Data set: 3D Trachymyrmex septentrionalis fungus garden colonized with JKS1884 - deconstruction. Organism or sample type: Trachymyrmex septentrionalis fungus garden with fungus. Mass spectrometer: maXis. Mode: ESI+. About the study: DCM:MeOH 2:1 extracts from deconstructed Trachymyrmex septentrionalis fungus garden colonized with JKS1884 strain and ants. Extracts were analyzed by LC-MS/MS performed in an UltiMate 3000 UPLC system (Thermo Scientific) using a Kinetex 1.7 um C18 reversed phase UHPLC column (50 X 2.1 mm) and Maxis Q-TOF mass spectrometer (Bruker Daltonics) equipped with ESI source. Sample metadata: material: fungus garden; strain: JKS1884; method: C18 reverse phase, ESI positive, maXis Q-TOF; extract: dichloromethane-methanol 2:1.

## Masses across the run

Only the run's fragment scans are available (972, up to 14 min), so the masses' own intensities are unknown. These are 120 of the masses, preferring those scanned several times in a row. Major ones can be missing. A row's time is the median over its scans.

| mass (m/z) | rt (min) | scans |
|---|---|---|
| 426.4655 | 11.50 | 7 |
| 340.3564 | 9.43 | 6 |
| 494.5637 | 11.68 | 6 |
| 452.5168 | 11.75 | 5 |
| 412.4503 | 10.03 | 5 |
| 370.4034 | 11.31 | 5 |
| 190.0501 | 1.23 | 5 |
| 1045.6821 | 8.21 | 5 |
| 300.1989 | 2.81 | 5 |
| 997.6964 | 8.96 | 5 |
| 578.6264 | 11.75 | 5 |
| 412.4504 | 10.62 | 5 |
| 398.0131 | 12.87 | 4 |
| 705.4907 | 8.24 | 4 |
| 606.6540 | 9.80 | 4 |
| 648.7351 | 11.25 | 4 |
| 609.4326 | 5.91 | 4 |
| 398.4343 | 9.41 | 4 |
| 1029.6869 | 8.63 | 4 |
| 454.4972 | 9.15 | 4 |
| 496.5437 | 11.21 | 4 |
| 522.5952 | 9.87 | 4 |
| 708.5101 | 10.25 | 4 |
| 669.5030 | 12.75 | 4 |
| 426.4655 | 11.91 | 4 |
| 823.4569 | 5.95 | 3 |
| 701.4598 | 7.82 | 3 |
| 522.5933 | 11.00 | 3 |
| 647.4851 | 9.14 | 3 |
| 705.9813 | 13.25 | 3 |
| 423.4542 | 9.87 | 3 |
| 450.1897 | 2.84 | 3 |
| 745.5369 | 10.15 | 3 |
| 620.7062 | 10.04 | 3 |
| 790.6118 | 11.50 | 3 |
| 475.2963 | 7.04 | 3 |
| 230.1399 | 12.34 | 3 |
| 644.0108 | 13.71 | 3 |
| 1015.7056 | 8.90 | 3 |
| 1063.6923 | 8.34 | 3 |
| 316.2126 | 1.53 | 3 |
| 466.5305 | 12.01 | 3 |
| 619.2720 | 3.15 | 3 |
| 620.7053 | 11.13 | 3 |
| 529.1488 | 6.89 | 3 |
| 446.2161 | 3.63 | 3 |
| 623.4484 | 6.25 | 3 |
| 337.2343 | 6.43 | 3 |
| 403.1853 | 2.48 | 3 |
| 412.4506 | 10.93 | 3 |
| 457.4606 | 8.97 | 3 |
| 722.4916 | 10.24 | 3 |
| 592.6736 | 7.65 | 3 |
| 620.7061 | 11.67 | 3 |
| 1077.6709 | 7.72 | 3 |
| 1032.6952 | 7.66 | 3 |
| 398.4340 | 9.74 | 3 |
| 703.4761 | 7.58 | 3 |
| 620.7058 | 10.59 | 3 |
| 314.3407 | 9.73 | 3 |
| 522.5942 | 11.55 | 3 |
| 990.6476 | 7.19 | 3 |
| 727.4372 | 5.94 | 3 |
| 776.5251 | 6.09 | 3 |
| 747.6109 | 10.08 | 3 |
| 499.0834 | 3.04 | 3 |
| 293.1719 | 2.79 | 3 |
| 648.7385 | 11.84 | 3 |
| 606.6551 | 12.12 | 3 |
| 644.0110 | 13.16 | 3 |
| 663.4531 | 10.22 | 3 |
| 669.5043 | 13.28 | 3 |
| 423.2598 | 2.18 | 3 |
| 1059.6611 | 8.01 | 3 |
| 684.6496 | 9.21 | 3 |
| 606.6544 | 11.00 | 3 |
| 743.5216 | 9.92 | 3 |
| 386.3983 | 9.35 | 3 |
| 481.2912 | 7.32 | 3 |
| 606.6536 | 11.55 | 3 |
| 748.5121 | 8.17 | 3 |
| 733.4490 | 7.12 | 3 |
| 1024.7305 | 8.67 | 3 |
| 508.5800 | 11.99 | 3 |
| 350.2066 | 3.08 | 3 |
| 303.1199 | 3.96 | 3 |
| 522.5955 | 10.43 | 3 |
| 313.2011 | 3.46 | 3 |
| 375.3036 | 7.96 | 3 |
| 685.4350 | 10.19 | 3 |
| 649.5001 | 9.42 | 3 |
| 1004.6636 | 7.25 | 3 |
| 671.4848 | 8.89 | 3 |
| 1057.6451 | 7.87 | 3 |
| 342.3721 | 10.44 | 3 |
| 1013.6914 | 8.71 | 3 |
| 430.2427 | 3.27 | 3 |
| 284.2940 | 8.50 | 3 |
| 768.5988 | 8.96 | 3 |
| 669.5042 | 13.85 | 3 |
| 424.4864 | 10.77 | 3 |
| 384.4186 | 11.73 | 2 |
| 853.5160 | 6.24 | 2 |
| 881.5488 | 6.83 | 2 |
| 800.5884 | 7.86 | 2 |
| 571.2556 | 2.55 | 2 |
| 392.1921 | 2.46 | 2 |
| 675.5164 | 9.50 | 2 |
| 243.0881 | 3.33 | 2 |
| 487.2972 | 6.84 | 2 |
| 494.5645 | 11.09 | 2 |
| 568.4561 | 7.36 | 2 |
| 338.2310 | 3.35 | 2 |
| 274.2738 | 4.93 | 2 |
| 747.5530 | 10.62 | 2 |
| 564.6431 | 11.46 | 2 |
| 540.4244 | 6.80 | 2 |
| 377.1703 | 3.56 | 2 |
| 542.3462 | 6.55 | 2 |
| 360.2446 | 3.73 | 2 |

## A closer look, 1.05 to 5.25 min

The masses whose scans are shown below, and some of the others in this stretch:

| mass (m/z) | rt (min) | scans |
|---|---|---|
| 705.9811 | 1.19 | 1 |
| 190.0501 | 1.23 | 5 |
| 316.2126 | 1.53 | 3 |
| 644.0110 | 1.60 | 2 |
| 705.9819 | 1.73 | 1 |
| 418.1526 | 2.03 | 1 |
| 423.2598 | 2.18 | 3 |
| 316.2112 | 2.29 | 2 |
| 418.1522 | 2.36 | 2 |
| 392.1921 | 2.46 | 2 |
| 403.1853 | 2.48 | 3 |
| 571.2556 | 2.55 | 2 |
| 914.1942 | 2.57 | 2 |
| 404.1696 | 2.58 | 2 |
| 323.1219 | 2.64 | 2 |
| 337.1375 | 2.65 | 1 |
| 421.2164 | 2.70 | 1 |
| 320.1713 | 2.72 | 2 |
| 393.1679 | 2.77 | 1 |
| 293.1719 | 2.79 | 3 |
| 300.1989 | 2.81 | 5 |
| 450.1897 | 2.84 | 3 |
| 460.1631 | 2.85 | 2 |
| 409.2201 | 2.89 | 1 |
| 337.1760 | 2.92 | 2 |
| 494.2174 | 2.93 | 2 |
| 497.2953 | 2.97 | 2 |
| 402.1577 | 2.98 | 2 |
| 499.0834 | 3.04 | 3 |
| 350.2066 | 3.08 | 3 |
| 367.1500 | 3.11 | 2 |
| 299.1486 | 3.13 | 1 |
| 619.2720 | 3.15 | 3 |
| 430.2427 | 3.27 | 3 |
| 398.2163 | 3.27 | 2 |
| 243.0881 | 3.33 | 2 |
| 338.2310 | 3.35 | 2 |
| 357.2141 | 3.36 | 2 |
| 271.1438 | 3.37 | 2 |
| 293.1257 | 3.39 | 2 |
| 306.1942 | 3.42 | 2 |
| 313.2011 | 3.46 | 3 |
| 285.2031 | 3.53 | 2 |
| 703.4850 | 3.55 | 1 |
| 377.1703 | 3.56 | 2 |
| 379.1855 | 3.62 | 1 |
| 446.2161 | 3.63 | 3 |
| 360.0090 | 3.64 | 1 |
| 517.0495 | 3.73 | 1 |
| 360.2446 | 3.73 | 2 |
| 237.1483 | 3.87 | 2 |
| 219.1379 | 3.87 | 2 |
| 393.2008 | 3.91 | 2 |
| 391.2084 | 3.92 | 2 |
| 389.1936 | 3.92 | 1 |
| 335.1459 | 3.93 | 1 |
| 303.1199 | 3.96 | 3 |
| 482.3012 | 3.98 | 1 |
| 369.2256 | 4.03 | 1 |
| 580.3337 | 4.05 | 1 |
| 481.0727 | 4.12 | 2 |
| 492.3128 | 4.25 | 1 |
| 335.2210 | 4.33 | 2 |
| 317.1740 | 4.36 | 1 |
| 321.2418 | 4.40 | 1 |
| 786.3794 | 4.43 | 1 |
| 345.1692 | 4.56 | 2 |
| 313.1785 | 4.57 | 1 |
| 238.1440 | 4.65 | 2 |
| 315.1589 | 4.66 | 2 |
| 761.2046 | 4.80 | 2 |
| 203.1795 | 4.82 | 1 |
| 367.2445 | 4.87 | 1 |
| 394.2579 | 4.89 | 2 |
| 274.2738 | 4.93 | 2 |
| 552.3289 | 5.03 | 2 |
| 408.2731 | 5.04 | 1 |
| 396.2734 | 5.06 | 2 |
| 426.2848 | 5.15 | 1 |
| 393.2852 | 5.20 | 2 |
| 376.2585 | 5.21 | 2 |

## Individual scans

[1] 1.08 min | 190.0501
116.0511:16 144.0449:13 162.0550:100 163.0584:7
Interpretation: Neutral losses: CO to 162.0550, CH2O2 to 144.0449, C2H2O3 to 116.0511. Ranked ion formulas (unconfirmed): C10H8NO3+, score 0.93. If right, neutral C10H7NO3, [M+H]+. Under C10H8NO3+: peaks explained: 162.0550 C9H8NO2+, 144.0449 C9H6NO+. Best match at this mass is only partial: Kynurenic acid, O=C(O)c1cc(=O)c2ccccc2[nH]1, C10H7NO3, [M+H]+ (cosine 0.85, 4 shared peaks).

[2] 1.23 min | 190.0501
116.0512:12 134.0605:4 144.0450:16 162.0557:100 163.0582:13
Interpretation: [M+H]+ of C10H7NO3, probably Kynurenic acid, O=C(O)c1cc(=O)c2ccccc2[nH]1. Likely class: Quinolines and derivatives.
Candidates for C10H7NO3 [M+H]+, with the chance of each: Kynurenic acid, O=C(O)c1cc(=O)c2ccccc2[nH]1 80% | 8-hydroxy-2-quinolinecarboxylic acid, O=C(O)c1ccc2cccc(O)c2n1 5% | not listed 15%
Peaks: 134.0605 C8H8NO+ (C2O2 lost) | 144.0450 C9H6NO+ (CH2O2 lost) | 162.0557 C9H8NO2+ (CO lost)

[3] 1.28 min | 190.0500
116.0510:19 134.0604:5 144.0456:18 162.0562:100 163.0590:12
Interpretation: Neutral losses: CO to 162.0562, CH2O2 to 144.0456, C2H2O3 to 116.0510.

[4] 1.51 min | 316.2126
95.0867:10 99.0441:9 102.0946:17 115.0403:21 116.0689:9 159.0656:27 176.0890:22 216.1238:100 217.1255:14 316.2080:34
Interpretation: [M+H]+ of C16H29NO5; best candidate, uncertain: COC(=O)CCC(=O)OCCN1C(C)(C)CC(O)CC1(C)C. Likely class: Fatty Acyls. This scan alone may not settle the call.
Candidates for C16H29NO5 [M+H]+, with the chance of each: COC(=O)CCC(=O)OCCN1C(C)(C)CC(O)CC1(C)C 66% | C=C(CC(=O)OC)OOCCN1C(C)(C)CC(O)CC1(C)C 3% | not listed 31%
Peaks: 99.0441 C5H7O2+ | 159.0656 C7H11O4+ | 216.1238 C10H18NO4+

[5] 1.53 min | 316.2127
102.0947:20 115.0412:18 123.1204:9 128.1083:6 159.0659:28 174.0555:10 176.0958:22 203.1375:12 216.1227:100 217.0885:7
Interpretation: [M+H]+ of C16H29NO5; best candidate, uncertain: COC(=O)CCC(=O)OCCN1C(C)(C)CC(O)CC1(C)C. Likely class: Fatty Acyls. This scan alone may not settle the call.
Candidates for C16H29NO5 [M+H]+, with the chance of each: COC(=O)CCC(=O)OCCN1C(C)(C)CC(O)CC1(C)C 65% | C=C(CC(=O)OC)OOCCN1C(C)(C)CC(O)CC1(C)C 3% | not listed 32%
Peaks: 115.0412 C8H5N+• | 159.0659 C7H11O4+ | 216.1227 C10H18NO4+

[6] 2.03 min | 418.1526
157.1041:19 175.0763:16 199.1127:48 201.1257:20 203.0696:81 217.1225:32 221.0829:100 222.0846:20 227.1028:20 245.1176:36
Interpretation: Not annotated.

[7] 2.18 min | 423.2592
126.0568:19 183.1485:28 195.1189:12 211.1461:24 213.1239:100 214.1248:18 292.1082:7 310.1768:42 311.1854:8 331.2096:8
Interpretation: C21H35N4O5+; most likely C21H34N4O5 as [M+H]+. No structure assigned.
Candidates for C21H34N4O5 [M+H]+, with the chance of each: CC(C)CC(N)C(=O)N1CCCC1C(=O)N1CCCC1C(=O)N1CCCC1C(=O)O (in silico) 9% | CCC(C)C(N)C(=O)N1CCCC1C(=O)N1CCCC1C(=O)N1CCCC1C(=O)O (in silico) 9% | not listed 82%
Peaks: 183.1485 C10H19N2O+ | 213.1239 C10H17N2O3+ | 310.1768 C15H24N3O4+ | 311.1854 C17H27O5+

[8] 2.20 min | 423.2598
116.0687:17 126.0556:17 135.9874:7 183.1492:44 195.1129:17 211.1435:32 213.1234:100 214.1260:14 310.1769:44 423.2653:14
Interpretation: C21H35N4O5+; most likely C21H34N4O5 as [M+H]+. No structure assigned. Likely class: Polypeptides.
Candidates for C21H34N4O5 [M+H]+, with the chance of each: CC(C)CC(N)C(=O)N1CCCC1C(=O)N1CCCC1C(=O)N1CCCC1C(=O)O (in silico) 12% | CCC(C)C(N)C(=O)N1CCCC1C(=O)N1CCCC1C(=O)N1CCCC1C(=O)O (in silico) 9% | not listed 79%
Peaks: 126.0556 C6H8NO2+ | 183.1492 C10H19N2O+ | 195.1129 C10H15N2O2+ | 211.1435 C11H19N2O2+ | 213.1234 C10H17N2O3+ | 310.1769 C15H24N3O4+ | 423.2653 C21H35N4O5+ precursor

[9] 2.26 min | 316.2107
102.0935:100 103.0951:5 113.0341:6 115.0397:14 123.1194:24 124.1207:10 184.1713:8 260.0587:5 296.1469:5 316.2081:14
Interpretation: Composition C16H30NO5+; not identified further. This scan alone may not settle the call. Some main peaks are unassigned, so the spectrum may be mixed.

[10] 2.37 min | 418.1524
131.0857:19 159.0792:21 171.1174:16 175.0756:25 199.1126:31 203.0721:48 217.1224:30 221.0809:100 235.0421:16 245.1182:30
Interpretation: By mass alone: 171.1174 C13H15+, 131.0857 C10H11+.

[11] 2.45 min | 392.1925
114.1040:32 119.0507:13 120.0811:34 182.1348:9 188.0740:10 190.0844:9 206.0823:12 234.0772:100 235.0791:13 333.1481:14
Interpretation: C18H26N5O5+; most likely C18H25N5O5 as [M+H]+. No structure assigned.
Candidates for C18H25N5O5 [M+H]+, with the chance of each: Estatin A, N=C(N)NCCCCNC(=O)C(Cc1ccccc1)NC(=O)C1OC1C(=O)O 38% | NCCCCN=C(N)NC(=O)C(Cc1ccccc1)NC(=O)C1OC1C(=O)O 10% | not listed 52%
Peaks: 120.0811 C8H10N+ | 206.0823 C11H12NO3+ | 234.0772 C12H12NO4+

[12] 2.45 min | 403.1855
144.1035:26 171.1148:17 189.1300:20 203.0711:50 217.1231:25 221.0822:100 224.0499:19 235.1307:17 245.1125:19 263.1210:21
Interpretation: Tentative composition C21H27N2O6+.
Peaks: 203.0711 C12H11O3+ | 217.1231 C14H17O2+ | 221.0822 C12H13O4+ | 245.1125 C10H17N2O5+

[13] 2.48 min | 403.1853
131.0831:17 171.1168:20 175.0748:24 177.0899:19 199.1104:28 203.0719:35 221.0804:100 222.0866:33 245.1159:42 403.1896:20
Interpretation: By mass alone: 171.1168 C13H15+.

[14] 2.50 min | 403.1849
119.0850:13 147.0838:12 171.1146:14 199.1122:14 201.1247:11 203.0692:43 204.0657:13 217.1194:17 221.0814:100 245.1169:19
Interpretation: By mass alone: 119.0850 C9H11+.

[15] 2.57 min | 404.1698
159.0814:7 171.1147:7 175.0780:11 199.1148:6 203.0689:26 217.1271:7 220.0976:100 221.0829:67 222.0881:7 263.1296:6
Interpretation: Tentative composition C21H26NO7+.
Peaks: 159.0814 C11H11O+ | 220.0976 C12H14NO3+ | 221.0829 C15H11NO+• | 263.1296 C15H19O4+

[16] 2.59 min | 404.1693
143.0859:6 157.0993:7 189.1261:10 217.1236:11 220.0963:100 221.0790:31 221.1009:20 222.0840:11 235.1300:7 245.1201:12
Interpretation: By mass alone: 143.0859 C11H11+.

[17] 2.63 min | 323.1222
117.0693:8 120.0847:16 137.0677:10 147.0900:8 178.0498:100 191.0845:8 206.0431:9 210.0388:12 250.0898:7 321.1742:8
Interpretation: Tentative composition C15H19N2O6+. This scan alone may not settle the call.
Peaks: 117.0693 C9H9+ | 178.0498 C9H8NO3+

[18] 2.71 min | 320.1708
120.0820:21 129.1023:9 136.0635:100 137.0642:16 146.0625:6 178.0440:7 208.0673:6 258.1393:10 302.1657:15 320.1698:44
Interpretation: Tentative composition C15H22N5O3+.
Peaks: 120.0820 C8H10N+ | 129.1023 C6H13N2O+ | 136.0635 C7H8N2O+• | 320.1698 C15H22N5O3+ precursor

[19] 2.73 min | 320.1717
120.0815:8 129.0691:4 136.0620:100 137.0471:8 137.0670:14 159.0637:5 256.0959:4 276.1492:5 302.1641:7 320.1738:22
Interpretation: Tentative composition C15H22N5O3+.
Peaks: 120.0815 C8H10N+ | 136.0620 C5H6N5+ | 320.1738 C15H22N5O3+ precursor

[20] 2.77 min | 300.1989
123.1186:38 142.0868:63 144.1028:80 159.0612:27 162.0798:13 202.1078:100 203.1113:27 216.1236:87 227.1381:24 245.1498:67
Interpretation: By mass alone: 144.1028 C7H14NO2+, 142.0868 C7H12NO2+.

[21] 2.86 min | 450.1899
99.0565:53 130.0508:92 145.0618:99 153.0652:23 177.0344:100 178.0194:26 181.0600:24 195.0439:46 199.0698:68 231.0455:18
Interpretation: C18H32N3O8S+; most likely C18H31N3O8S as [M+H]+. No structure assigned. Likely class: Carboxylic acids and derivatives.
Peaks: 130.0508 C5H8NO3+ | 145.0618 C5H9N2O3+ | 153.0652 C7H9N2O2+ | 178.0194 C8H6N2OS+•

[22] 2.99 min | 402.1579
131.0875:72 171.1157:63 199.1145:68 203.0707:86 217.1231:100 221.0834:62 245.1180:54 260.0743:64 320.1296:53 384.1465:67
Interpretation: C18H28NO7S+; most likely C18H27NO7S as [M+H]+. No structure assigned.
Peaks: 199.1145 C11H19OS+ | 203.0707 C12H11O3+ | 217.1231 C14H17O2+ | 245.1180 C15H17O3+ | 384.1465 C18H26NO6S+ (H2O lost)

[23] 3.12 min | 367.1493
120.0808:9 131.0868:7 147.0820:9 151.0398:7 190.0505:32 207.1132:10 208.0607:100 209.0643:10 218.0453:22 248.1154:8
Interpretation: Tentative composition C17H23N2O7+.
Peaks: 120.0808 C8H10N+ | 151.0398 C8H7O3+ | 190.0505 C10H8NO3+ | 207.1132 C11H15N2O2+ | 208.0607 C10H10NO4+ | 218.0453 C11H8NO4+

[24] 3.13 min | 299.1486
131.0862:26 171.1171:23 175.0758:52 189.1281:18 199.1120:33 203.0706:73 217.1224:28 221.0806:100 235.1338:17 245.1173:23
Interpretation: Level 2: Hydroheptilidic-acid | C15H22O6 | [M+H]+ | CC(C)C1CCC2(O)COC(=O)C2C1C=C(CO)C(=O)O. Class: Lipids and lipid-like molecules / Prenol lipids.
Peaks: 131.0862 C10H11+ | 171.1171 C13H15+ | 189.1281 C13H17O+ | 199.1120 C14H15O+ | 203.0706 C12H11O3+ | 217.1224 C14H17O2+ | 221.0806 C12H13O4+ | 235.1338 C14H19O3+ (CH2O2 + H2O lost) | 245.1173 C15H17O3+ (3 H2O lost)

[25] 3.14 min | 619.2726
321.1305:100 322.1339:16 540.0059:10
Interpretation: Appears at about the same time as scan 24, and the two masses fit one molecule, C15H22O6, as [M+H]+ there and [2M+Na]+ here. The ion is then C30H44NaO12+.
Peaks: 321.1305 C15H22NaO6+

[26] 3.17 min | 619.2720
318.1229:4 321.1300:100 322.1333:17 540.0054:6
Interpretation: Comes out with scan 24, and together they fit one molecule, C15H22O6, as [M+H]+ there and [2M+Na]+ here. The ion is then C30H44NaO12+.
Peaks: 321.1300 C15H22NaO6+

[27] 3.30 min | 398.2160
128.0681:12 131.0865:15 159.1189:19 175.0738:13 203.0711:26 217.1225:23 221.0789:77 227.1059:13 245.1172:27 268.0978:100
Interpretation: C20H32NO7+; most likely C20H28O7 as [M+NH4]+. No structure assigned.

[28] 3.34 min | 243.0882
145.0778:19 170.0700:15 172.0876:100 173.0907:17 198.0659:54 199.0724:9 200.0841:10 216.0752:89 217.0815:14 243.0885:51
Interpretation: [M+H]+ of lumichrome (C12H10N4O2); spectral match. Cc1cc2nc3nc(O)nc(O)c3nc2cc1C.
Peaks: 172.0876 C10H10N3+ (C2HNO2 lost) | 198.0659 C11H8N3O+ (CH3NO lost) | 243.0885 C12H11N4O2+ precursor

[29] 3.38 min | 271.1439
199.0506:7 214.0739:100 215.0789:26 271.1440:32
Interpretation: [M+H]+ of Quinolactacin A (C16H18N2O2); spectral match. CCC(C)C1NC(=O)c2c1n(C)c1ccccc1c2=O. Compound class: Organoheterocyclic compounds / Quinolines and derivatives.
Peaks: 199.0506 C11H7N2O2+ (C5H12 lost) | 214.0739 C12H10N2O2+• | 271.1440 C16H19N2O2+ precursor

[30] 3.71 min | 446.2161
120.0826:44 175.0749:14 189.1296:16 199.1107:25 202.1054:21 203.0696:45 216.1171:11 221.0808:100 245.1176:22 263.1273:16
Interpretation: Composition C24H32NO7+; not identified further.
Peaks: 175.0749 C11H11O2+ | 203.0696 C12H11O3+ | 221.0808 C12H13O4+ | 245.1176 C15H17O3+ | 263.1273 C15H19O4+

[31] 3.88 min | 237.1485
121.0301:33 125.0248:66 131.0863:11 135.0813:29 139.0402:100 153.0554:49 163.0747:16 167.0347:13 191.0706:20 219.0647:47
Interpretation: C14H21O3+; most likely C14H20O3 as [M+H]+. No structure assigned.
Candidates for C14H20O3 [M+H]+, with the chance of each: 3-[(E)-dec-1-enyl]furan-2,5-dione, CCCCCCCCC=CC1=CC(=O)OC1=O 19% | 3-(8-methylnon-1-enyl)furan-2,5-dione, CC(C)CCCCCC=CC1=CC(=O)OC1=O 4% | not listed 77%
Peaks: 131.0863 C10H11+ | 135.0813 C9H11O+ | 139.0402 C7H7O3+ (C7H14 lost) | 153.0554 C8H9O3+ (C6H12 lost) | 163.0747 C10H11O2+ (C4H10O lost)

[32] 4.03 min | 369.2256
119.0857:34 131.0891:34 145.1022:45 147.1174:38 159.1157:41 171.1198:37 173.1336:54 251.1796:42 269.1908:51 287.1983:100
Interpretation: Tentative composition C20H33O6+. This scan alone may not settle the call.

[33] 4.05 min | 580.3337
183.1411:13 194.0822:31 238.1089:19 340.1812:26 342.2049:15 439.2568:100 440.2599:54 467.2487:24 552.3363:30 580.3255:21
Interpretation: Likely Destruxin E2, CC(C)C1NC(=O)C2CCCN2C(=O)C(CC2CO2)OC(=O)CCNC(=O)C(C)N(C)C(=O)C(C(C)C)N(C)C1=O or a close isomer (C28H45N5O8, [M+H]+).
Candidates for C28H45N5O8 [M+H]+, with the chance of each: Destruxin E2, CC(C)C1NC(=O)C2CCCN2C(=O)C(CC2CO2)OC(=O)CCNC(=O)C(C)N(C)C(=O)C(C(C)C)N(C)C1=O 32% | CCC(C)C1NC(=O)C2CCCN2C(=O)C(CC2CO2)OC(=O)CCNC(=O)C(C)N(C)C(=O)C(C(C)C)NC1=O 28% | CCC(C)C1NC(=O)C2CCCN2C(=O)C(CC2CO2)OC(=O)CCNC(=O)C(C)NC(=O)C(C(C)C)N(C)C1=O 3% | not listed 37%
Peaks: 194.0822 C10H12NO3+ | 340.1812 C25H24O+• | 439.2568 C21H35N4O6+ | 467.2487 C22H35N4O7+

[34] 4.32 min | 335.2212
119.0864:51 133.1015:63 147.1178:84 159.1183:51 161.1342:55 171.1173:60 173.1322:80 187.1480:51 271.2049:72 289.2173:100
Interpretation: C20H31O4+; most likely C20H30O4 as [M+H]+. No structure assigned.
Candidates for C20H30O4 [M+H]+, with the chance of each: Agathic acid, C=C1CCC2C(C)(C(=O)O)CCCC2(C)C1CCC(C)=CC(=O)O 16% | C=CC1(C)CC(O)C2(CCC3C(C)(C(=O)O)CCCC3(C)C2=O)C1 11% | CC1(C(=O)O)CCCC2(C)C3CCC4CC3(CCC12)CC4C(=O)O 7% | not listed 66%
Peaks: 119.0864 C9H11+ | 133.1015 C10H13+ | 147.1178 C11H15+ | 171.1173 C13H15+ | 173.1322 C13H17+ | 187.1480 C14H19+ | 271.2049 C19H27O+ (CH2O2 + H2O lost) | 289.2173 C19H29O2+ (CH2O2 lost)

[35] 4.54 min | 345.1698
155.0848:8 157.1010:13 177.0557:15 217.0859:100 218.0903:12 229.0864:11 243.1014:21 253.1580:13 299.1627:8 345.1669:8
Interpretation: Composition C20H25O5+; not identified further. Likely class: Prenol lipids.
Peaks: 157.1010 C12H13+ | 177.0557 C10H9O3+ | 217.0859 C13H13O3+ | 229.0864 C14H13O3+ | 243.1014 C15H15O3+ | 253.1580 C18H21O+ (C2H4O4 lost) | 345.1669 C20H25O5+ precursor

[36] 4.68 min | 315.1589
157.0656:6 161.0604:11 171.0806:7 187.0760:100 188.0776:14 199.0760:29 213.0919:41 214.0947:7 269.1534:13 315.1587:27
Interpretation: Composition C19H23O4+; not identified further. Likely class: Prenol lipids.
Peaks: 157.0656 C11H9O+ | 161.0604 C10H9O2+ | 171.0806 C12H11O+ | 187.0760 C12H11O2+ | 199.0760 C13H11O2+ | 213.0919 C14H13O2+ | 269.1534 C18H21O2+ (CH2O2 lost) | 315.1587 C19H23O4+ precursor

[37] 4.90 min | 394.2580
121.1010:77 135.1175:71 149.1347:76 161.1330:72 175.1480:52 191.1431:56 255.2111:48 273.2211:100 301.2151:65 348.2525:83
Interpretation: Composition C22H36NO5+; not identified further.
Peaks: 121.1010 C9H13+ | 135.1175 C10H15+ | 161.1330 C12H17+ | 175.1480 C13H19+ | 191.1431 C13H19O+ | 255.2111 C19H27+ | 273.2211 C19H29O+ | 301.2151 C20H29O2+ (C2H7NO3 lost) | 348.2525 C21H34NO3+ (CH2O2 lost)

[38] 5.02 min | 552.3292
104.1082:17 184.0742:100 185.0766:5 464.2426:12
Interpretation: C26H51NO9P+; most likely C26H50NO9P as [M+H]+. No structure assigned. Likely class: Glycerophospholipids.
Peaks: 184.0742 C5H15NO4P+ | 464.2426 C21H39NO8P+ (C5H12O lost)

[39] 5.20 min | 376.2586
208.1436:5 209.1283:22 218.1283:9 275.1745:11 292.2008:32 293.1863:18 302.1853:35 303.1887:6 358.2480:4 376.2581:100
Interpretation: Composition C21H34N3O3+; not identified further. Likely class: Benzene and substituted derivatives.
Peaks: 209.1283 C11H17N2O2+ | 218.1283 C12H16N3O+ | 275.1745 C16H23N2O2+ | 292.2008 C16H26N3O2+ (C5H8O lost) | 293.1863 C16H25N2O3+ (C5H9N lost) | 302.1853 C17H24N3O2+ (C4H10O lost) | 358.2480 C21H32N3O2+ (H2O lost) | 376.2581 C21H34N3O3+ precursor

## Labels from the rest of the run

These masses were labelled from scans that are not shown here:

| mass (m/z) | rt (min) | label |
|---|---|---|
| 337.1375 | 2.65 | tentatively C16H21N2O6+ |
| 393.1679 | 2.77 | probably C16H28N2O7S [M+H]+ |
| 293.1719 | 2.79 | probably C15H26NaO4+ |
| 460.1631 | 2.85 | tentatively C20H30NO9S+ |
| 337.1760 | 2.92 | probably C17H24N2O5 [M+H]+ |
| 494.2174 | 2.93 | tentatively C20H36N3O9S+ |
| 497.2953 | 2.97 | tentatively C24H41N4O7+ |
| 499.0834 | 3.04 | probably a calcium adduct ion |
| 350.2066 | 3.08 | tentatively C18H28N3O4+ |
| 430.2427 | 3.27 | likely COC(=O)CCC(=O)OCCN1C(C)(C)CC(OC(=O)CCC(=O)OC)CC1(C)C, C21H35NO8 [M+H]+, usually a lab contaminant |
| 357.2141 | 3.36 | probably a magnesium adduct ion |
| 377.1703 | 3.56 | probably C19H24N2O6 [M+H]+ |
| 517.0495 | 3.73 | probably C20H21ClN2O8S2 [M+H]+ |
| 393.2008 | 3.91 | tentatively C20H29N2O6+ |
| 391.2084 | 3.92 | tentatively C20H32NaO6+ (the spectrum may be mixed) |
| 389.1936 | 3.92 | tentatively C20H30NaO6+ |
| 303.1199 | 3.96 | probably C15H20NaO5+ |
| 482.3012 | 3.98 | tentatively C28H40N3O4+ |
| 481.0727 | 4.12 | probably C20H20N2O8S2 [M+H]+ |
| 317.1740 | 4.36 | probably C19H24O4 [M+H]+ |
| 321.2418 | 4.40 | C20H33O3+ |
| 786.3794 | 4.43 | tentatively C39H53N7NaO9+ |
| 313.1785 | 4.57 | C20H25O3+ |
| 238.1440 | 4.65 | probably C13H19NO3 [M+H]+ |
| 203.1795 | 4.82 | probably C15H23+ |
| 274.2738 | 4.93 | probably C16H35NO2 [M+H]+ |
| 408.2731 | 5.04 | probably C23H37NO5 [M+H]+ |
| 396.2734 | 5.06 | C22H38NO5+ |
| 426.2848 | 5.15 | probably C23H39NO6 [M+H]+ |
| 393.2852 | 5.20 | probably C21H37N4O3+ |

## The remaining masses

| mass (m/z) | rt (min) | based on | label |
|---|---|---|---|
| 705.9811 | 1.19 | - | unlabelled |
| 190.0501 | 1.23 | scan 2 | likely Kynurenic acid, C10H7NO3 [M+H]+ |
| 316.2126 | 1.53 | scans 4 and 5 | tentatively COC(=O)CCC(=O)OCCN1C(C)(C)CC(O)CC1(C)C, C16H29NO5 [M+H]+, usually a lab contaminant |
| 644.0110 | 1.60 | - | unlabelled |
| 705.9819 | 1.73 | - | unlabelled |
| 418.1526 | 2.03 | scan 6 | unlabelled |
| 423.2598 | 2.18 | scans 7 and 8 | probably C21H34N4O5 [M+H]+ |
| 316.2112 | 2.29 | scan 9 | probably C16H30NO5+ (the spectrum may be mixed) |
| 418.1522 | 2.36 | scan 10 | unlabelled |
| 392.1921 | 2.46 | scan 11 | probably C18H25N5O5 [M+H]+ |
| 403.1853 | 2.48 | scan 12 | tentatively C21H27N2O6+ |
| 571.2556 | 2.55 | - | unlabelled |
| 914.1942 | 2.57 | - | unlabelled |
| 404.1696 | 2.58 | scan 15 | tentatively C21H26NO7+ |
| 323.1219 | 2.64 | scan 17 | tentatively C15H19N2O6+ |
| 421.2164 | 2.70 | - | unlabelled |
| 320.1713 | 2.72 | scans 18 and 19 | tentatively C15H22N5O3+ |
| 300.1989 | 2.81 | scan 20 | unlabelled |
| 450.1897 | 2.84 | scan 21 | probably C18H31N3O8S [M+H]+ |
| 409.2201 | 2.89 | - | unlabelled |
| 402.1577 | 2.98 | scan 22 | probably C18H27NO7S [M+H]+ |
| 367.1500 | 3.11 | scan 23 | tentatively C17H23N2O7+ |
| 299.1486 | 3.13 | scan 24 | putatively Hydroheptilidic-acid, C15H22O6 [M+H]+ |
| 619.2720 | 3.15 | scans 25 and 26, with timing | probably [2M+Na]+ of the molecule that gives 299.1486 (putatively Hydroheptilidic-acid) |
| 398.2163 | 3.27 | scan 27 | probably C20H28O7 [M+NH4]+ |
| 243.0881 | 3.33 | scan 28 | putatively lumichrome, C12H10N4O2 [M+H]+ |
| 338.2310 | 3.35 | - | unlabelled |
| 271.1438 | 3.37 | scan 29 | putatively Quinolactacin A, C16H18N2O2 [M+H]+ |
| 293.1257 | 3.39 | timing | probably [M+Na]+ of the molecule that gives 271.1438 (putatively Quinolactacin A) |
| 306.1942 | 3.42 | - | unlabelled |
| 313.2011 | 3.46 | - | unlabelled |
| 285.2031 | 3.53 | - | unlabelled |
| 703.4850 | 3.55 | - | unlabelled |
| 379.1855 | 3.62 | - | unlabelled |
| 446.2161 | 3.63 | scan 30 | C24H32NO7+ |
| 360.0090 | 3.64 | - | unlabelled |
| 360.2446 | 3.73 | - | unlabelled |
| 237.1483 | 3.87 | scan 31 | probably C14H20O3 [M+H]+ |
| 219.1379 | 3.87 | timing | probably [M+H-H2O]+ of the molecule that gives 237.1483 (C14H20O3) |
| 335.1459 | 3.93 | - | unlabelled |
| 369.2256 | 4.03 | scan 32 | tentatively C20H33O6+ |
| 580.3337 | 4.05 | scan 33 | likely Destruxin E2 or an isomer, C28H45N5O8 [M+H]+ |
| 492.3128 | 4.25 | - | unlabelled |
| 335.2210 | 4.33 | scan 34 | probably C20H30O4 [M+H]+ |
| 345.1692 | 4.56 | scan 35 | C20H25O5+ |
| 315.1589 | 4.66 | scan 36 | C19H23O4+ |
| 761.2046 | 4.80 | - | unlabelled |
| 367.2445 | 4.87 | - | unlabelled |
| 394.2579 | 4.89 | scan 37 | C22H36NO5+ |
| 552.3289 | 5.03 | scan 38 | probably C26H50NO9P [M+H]+ |
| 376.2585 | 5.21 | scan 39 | C21H34N3O3+ |

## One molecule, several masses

- At 3.13 min, 2 masses probably come from one molecule, putatively Hydroheptilidic-acid (C15H22O6): 299.1486 [M+H]+ and 619.2720 [2M+Na]+.
- At 3.37 min, 2 masses probably come from one molecule, putatively Quinolactacin A (C16H18N2O2): 271.1438 [M+H]+ and 293.1257 [M+Na]+.
- At 3.87 min, 2 masses probably come from one molecule, C14H20O3: 237.1483 [M+H]+ and 219.1379 [M+H-H2O]+.